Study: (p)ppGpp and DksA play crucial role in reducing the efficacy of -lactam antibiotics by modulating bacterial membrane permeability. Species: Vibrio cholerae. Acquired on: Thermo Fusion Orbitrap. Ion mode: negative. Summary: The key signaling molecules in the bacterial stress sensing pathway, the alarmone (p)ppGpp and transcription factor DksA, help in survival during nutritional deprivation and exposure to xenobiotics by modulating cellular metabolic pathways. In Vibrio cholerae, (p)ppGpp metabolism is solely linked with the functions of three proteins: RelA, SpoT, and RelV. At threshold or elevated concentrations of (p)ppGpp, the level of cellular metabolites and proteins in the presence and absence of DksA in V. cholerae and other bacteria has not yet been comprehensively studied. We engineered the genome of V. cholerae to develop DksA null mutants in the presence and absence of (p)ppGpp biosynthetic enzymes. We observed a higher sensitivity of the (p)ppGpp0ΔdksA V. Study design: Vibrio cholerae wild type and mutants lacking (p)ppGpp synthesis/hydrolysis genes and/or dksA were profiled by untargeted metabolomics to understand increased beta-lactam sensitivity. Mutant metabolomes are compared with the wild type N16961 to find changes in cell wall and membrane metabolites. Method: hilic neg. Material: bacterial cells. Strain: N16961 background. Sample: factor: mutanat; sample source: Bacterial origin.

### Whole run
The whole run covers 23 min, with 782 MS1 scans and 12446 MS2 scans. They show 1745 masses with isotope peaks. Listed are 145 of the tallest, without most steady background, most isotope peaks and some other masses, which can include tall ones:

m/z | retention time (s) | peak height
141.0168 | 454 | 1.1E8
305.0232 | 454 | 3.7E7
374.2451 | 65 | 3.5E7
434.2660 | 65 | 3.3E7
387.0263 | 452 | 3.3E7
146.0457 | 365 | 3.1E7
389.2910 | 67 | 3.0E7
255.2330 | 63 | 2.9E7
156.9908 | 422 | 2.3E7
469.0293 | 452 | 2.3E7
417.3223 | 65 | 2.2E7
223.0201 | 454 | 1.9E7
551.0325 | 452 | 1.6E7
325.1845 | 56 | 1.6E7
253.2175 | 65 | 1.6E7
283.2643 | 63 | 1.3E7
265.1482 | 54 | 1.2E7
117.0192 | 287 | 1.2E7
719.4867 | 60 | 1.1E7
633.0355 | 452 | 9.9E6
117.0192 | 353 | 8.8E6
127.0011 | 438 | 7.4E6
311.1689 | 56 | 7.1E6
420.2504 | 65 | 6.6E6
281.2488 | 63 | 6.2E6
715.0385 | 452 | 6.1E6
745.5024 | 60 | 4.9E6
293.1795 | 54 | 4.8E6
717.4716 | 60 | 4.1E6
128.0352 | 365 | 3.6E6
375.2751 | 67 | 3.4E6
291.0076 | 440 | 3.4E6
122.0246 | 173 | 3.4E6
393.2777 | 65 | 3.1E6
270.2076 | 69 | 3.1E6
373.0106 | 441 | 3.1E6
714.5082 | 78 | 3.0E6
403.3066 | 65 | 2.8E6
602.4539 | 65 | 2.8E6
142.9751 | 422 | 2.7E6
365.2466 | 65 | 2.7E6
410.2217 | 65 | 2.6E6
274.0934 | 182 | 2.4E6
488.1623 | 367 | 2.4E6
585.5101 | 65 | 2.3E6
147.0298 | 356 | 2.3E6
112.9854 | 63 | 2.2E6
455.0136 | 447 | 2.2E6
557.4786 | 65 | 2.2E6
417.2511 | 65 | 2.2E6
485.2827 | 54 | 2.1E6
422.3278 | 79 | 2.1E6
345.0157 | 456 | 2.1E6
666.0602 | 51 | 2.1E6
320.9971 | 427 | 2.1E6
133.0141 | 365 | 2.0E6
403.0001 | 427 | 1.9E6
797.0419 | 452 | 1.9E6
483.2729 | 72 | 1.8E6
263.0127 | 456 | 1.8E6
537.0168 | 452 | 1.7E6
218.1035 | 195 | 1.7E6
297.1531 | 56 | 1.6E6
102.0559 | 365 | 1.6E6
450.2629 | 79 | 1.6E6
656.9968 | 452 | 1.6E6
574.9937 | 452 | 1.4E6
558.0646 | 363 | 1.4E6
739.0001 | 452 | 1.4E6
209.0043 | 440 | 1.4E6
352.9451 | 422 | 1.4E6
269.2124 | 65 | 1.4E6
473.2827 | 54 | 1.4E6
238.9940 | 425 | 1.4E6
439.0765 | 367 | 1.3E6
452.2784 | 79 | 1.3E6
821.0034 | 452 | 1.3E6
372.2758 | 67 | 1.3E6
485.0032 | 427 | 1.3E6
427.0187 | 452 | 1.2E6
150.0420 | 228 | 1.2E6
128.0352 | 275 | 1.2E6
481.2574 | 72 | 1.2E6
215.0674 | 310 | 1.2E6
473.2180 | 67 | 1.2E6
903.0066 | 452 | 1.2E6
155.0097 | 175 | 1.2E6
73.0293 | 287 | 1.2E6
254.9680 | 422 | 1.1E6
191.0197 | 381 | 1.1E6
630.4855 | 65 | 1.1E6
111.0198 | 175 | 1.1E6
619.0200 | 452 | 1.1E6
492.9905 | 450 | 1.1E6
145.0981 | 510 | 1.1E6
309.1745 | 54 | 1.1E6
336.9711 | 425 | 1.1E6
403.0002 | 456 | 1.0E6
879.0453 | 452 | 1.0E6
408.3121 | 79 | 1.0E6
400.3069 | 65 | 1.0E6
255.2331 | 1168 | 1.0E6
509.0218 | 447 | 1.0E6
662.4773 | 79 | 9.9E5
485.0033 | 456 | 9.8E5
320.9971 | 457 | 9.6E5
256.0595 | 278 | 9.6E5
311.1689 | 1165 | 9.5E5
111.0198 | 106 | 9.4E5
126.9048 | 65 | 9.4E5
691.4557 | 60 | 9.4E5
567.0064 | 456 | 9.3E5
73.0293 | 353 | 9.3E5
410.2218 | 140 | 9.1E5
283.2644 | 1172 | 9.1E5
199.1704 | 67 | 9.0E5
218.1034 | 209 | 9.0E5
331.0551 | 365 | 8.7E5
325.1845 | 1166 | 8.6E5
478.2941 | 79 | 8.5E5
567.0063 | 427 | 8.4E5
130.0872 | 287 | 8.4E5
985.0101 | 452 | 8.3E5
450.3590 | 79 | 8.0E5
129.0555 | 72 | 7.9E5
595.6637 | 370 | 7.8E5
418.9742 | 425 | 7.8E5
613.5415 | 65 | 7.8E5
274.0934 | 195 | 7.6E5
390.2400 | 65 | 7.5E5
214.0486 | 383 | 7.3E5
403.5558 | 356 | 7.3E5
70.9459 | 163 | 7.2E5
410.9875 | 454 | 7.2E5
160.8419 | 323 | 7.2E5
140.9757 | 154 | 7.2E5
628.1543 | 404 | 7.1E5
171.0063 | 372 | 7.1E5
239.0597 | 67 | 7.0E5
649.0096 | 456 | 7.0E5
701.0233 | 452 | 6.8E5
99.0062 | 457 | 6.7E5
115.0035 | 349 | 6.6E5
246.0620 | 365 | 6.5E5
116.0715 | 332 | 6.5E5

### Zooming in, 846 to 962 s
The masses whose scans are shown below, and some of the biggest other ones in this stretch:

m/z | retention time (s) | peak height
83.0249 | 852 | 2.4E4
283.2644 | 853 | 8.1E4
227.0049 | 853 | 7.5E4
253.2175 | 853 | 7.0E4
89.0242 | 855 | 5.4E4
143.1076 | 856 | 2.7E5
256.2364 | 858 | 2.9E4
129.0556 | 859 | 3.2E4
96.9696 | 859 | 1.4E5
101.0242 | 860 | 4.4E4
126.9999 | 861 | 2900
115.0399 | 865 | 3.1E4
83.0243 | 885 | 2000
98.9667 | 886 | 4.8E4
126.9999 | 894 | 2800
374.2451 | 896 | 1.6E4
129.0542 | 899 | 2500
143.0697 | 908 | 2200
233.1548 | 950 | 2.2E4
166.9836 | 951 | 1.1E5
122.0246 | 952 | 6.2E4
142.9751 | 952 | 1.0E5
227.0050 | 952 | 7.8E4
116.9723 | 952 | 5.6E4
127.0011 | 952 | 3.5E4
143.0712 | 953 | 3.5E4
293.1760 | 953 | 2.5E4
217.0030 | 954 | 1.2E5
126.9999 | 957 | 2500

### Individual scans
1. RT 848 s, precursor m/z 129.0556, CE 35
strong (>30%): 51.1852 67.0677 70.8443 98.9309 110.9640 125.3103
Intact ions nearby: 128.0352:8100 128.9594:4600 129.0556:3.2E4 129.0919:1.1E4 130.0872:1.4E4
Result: Ion formula C6H9O3-; adduct and structure open. A better scan would help confirm this. Some main peaks are unassigned, so the spectrum may be mixed.

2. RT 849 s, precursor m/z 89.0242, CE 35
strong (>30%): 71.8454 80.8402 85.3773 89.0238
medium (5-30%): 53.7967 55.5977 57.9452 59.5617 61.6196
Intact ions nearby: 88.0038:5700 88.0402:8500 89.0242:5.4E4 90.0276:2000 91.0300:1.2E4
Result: Ion formula C3H5O3-; adduct and structure open. May be an in-source fragment. Some main peaks are unassigned, so the spectrum may be mixed.

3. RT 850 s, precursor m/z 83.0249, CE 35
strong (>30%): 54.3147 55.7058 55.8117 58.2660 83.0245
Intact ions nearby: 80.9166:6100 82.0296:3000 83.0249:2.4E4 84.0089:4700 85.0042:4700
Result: Ion formula C3H3N2O-; adduct and structure open. A better scan would help confirm this. Some main peaks are unassigned, so the spectrum may be mixed.

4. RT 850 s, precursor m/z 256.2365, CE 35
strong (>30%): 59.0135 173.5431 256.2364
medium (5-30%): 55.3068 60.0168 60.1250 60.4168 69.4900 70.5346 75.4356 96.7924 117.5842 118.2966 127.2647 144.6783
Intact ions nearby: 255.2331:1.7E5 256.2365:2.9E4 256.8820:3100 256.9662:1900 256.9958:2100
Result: Ion formula C16H31O2-; adduct and structure open. What was isolated is the M+1 isotope of that ion.

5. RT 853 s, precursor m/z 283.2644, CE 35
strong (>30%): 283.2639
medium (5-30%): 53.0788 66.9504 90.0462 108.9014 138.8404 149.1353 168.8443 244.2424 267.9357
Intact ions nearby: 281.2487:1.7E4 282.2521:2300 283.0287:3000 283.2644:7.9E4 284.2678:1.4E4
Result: Ion formula probably C18H35O2-.

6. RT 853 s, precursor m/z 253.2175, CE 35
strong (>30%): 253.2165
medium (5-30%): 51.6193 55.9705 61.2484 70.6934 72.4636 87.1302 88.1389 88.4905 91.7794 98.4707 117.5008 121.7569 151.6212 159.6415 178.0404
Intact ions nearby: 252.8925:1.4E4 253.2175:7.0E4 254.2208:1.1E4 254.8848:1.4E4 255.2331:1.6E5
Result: Ion formula probably C16H29O2-. A better scan would help confirm this. Some main peaks are unassigned, so the spectrum may be mixed.

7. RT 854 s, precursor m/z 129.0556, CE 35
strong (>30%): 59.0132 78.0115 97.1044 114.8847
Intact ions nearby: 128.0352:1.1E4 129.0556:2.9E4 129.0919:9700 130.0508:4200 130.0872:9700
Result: Ion formula C6H9O3-; adduct and structure open. A better scan would help confirm this. Some main peaks are unassigned, so the spectrum may be mixed.

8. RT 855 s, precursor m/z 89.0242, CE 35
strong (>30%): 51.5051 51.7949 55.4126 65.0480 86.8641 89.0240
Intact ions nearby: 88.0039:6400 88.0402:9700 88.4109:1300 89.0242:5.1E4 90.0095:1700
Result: Ion formula C3H5O3-; adduct and structure open. May be an in-source fragment. Some main peaks are unassigned, so the spectrum may be mixed.

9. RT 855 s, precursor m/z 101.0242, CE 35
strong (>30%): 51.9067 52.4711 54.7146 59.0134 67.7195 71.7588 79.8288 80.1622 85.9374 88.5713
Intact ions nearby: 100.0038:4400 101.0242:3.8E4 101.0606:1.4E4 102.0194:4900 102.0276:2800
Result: Ion formula C4H5O3-; adduct and structure open. A better scan would help confirm this. Some main peaks are unassigned, so the spectrum may be mixed.

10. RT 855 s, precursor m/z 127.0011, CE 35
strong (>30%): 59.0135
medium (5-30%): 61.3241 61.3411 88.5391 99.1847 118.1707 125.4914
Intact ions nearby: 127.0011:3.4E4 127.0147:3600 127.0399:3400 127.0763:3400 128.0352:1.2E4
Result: C3H4NaO4-; most likely C3H6O4 as [M+Na-2H]-. No structure assigned. This ion alone may not settle the call. Confidence 0.86.
Peak assignments: 59.0135 = C2H3O2- (CHNaO2 lost)

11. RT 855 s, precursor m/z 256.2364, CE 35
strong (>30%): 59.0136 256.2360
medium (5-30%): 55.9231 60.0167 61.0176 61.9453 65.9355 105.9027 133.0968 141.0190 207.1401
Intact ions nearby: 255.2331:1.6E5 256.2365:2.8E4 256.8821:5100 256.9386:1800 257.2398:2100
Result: Ion formula C16H31O2-; adduct and structure open. What was isolated is the M+1 isotope of that ion.

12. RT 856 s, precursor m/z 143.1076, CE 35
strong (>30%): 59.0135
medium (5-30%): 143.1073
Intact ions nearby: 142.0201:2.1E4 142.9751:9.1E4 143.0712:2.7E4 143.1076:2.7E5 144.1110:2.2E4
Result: C8H15O2-; most likely C8H16O2 as [M-H]-. No structure assigned. Confidence 0.75.
Peak assignments: 59.0135 = C2H3O2- (C6H12 lost) | 143.1073 = precursor
Chance of each structure for C8H16O2 [M-H]-: octanoate, CCCCCCCC(=O)O: 0.08 | Hexyl acetate, CCCCCCOC(C)=O: 0.06 | 2-Ethylbutyl acetate, CCC(CC)COC(C)=O: 0.04 | not listed: 0.82

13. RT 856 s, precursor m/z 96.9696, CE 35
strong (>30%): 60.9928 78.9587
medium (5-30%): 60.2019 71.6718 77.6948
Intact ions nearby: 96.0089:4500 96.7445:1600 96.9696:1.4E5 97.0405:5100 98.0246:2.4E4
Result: Ion formula probably CH2ClO3-. A better scan would help confirm this. Confidence 0.85.
Peak assignments: 60.9928 = CHO3- (HCl lost) | 78.9587 = CClO2- (H2O lost)

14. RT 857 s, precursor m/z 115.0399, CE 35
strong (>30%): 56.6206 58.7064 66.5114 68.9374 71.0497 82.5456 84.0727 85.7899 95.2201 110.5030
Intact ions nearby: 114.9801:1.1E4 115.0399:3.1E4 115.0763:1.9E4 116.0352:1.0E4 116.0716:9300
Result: Ion formula C5H7O3-; adduct and structure open. A better scan would help confirm this. Some main peaks are unassigned, so the spectrum may be mixed. The spectrum may be mixed.

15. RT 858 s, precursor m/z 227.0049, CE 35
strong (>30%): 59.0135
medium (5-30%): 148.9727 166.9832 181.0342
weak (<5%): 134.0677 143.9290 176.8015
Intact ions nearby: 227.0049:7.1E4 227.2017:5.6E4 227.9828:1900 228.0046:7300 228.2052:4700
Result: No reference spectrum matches. Candidate ion formulas, none certain: C6H11O5S2- 0.34. Mass differences fit C2H4O2 to 166.9832.

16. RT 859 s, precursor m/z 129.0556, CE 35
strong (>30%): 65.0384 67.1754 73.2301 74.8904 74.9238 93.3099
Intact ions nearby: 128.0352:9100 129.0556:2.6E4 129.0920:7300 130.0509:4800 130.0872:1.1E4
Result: Ion formula C6H9O3-; adduct and structure open. A better scan would help confirm this. Some main peaks are unassigned, so the spectrum may be mixed.

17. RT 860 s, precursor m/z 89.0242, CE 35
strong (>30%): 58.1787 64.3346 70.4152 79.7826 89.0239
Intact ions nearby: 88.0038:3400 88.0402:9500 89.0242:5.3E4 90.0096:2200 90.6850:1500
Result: Ion formula C3H5O3-; adduct and structure open. A better scan would help confirm this. Some main peaks are unassigned, so the spectrum may be mixed.

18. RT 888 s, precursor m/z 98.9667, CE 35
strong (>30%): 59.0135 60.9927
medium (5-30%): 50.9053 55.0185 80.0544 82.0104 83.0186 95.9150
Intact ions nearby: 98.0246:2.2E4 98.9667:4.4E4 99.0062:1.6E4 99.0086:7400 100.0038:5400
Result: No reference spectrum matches. No confident formula.

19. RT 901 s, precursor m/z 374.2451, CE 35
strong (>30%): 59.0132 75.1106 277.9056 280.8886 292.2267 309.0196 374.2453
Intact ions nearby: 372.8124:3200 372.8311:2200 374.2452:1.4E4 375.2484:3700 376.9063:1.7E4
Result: Ion formula probably C21H32N3O3-. This ion alone may not settle the call.

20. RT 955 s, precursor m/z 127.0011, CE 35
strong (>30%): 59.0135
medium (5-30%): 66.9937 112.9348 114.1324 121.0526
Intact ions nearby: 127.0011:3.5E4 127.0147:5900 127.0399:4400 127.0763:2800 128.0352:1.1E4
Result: Ion formula probably C3H4NaO4-. This ion alone may not settle the call. Confidence 0.81.
Peak assignments: 59.0135 = C2H3O2- (CHNaO2 lost)

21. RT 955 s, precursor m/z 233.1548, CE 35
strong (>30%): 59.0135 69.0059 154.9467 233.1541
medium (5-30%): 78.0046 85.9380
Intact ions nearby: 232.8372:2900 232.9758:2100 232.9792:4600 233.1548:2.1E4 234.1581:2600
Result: Ion formula probably C15H21O2-. Some main peaks are unassigned, so the spectrum may be mixed.

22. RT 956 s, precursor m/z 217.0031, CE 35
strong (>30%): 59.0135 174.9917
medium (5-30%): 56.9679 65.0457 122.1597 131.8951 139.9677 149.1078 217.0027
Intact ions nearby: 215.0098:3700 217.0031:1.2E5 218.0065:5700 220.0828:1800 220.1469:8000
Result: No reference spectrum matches. No confident formula. Mass differences fit C2H2O to 174.9917.

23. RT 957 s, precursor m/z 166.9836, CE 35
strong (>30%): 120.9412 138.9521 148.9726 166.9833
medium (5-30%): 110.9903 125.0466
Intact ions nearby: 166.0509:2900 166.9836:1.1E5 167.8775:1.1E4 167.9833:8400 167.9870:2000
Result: Reads as inorganic or metal-containing ion. Confidence 0.65.

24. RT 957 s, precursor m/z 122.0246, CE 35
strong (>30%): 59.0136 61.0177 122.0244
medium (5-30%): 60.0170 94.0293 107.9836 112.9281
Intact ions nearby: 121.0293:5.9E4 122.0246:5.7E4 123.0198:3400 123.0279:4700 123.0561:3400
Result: Ion formula probably C6H4NO2-.

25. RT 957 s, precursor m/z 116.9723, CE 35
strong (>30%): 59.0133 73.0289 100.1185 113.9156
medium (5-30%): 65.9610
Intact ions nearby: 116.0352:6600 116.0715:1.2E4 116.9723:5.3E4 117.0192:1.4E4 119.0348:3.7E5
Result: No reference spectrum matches. No confident formula.

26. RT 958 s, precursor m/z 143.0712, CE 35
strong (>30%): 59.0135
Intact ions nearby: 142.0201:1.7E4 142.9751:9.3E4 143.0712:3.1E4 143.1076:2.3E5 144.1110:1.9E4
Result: C7H11O3-; most likely C7H12O3 as [M-H]-. No structure assigned. Confidence 0.87. The spectrum may be mixed.
Peak assignments: 59.0135 = C2H3O2- (C5H8O lost)

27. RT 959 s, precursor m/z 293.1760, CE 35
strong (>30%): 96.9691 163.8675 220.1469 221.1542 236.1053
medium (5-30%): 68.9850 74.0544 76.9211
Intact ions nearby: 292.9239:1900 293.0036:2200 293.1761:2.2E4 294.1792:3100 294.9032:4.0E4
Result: Ion formula C17H25O4-; adduct and structure open. A better scan would help confirm this. Confidence 0.98.
Peak assignments: 220.1469 = C14H20O2-• | 221.1542 = C14H21O2- (C3H4O2 lost) | 236.1053 = C13H16O4-•

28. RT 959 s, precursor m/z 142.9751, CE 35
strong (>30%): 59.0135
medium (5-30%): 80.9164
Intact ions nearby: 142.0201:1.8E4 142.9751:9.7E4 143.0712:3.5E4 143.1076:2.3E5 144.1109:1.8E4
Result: Ion formula probably C2H4ClO5-. This ion alone may not settle the call. Confidence 0.68. The spectrum may be mixed.

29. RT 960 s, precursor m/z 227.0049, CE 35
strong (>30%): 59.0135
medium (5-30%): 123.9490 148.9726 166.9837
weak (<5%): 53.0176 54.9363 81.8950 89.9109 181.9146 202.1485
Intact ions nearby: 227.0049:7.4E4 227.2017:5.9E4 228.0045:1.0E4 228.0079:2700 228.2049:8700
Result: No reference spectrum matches. Candidate ion formulas, none certain: C6H11O5S2- 0.10. Mass differences fit C2H4O2 to 166.9837.

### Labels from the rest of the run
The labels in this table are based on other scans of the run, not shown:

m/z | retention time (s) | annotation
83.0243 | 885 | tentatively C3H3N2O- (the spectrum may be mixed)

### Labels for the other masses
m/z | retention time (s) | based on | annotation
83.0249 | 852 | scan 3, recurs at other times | probably C3H3N2O- (the spectrum may be mixed) (perhaps background, or a peak's tail)
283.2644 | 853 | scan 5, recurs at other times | tentatively C18H35O2- (perhaps background, or a peak's tail)
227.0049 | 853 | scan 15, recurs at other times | unlabelled (perhaps background, or a peak's tail)
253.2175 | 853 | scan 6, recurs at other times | tentatively C16H29O2- (the spectrum may be mixed) (perhaps background, or a peak's tail)
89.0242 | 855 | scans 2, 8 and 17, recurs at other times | probably C3H5O3- (the spectrum may be mixed) (perhaps background, or a peak's tail)
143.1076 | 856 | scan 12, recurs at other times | probably C8H16O2 [M-H]- (perhaps background, or a peak's tail)
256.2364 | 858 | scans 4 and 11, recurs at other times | perhaps an isotope peak of C16H31O2- (perhaps background, or a peak's tail)
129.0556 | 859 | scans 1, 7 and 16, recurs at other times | probably C6H9O3- (the spectrum may be mixed) (perhaps background, or a peak's tail)
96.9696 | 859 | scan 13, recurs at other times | tentatively CH2ClO3- (perhaps background, or a peak's tail)
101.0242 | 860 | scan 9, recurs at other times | probably C4H5O3- (the spectrum may be mixed) (perhaps background, or a peak's tail)
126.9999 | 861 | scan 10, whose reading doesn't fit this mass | unlabelled
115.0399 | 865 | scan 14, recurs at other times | probably C5H7O3- (the spectrum may be mixed) (perhaps background, or a peak's tail)
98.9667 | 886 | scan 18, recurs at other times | unlabelled (perhaps background, or a peak's tail)
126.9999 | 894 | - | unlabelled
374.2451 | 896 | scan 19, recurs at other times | tentatively C21H32N3O3- (perhaps background, or a peak's tail)
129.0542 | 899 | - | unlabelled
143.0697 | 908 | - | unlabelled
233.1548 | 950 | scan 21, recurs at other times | tentatively C15H21O2- (the spectrum may be mixed) (perhaps background, or a peak's tail)
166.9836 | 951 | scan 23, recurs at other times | probably an inorganic or metal-containing ion (perhaps background, or a peak's tail)
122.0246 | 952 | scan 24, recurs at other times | tentatively C6H4NO2- (perhaps background, or a peak's tail)
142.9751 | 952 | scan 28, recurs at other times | tentatively C2H4ClO5- (the spectrum may be mixed) (perhaps background, or a peak's tail)
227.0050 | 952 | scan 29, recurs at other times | unlabelled (perhaps background, or a peak's tail)
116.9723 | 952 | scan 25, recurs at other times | unlabelled (perhaps background, or a peak's tail)
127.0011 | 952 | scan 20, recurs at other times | tentatively C3H4NaO4- (perhaps background, or a peak's tail)
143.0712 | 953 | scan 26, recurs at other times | probably C7H12O3 [M-H]- (the spectrum may be mixed) (perhaps background, or a peak's tail)
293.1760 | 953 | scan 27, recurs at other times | probably C17H25O4- (perhaps background, or a peak's tail)
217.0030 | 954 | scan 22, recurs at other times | unlabelled (perhaps background, or a peak's tail)
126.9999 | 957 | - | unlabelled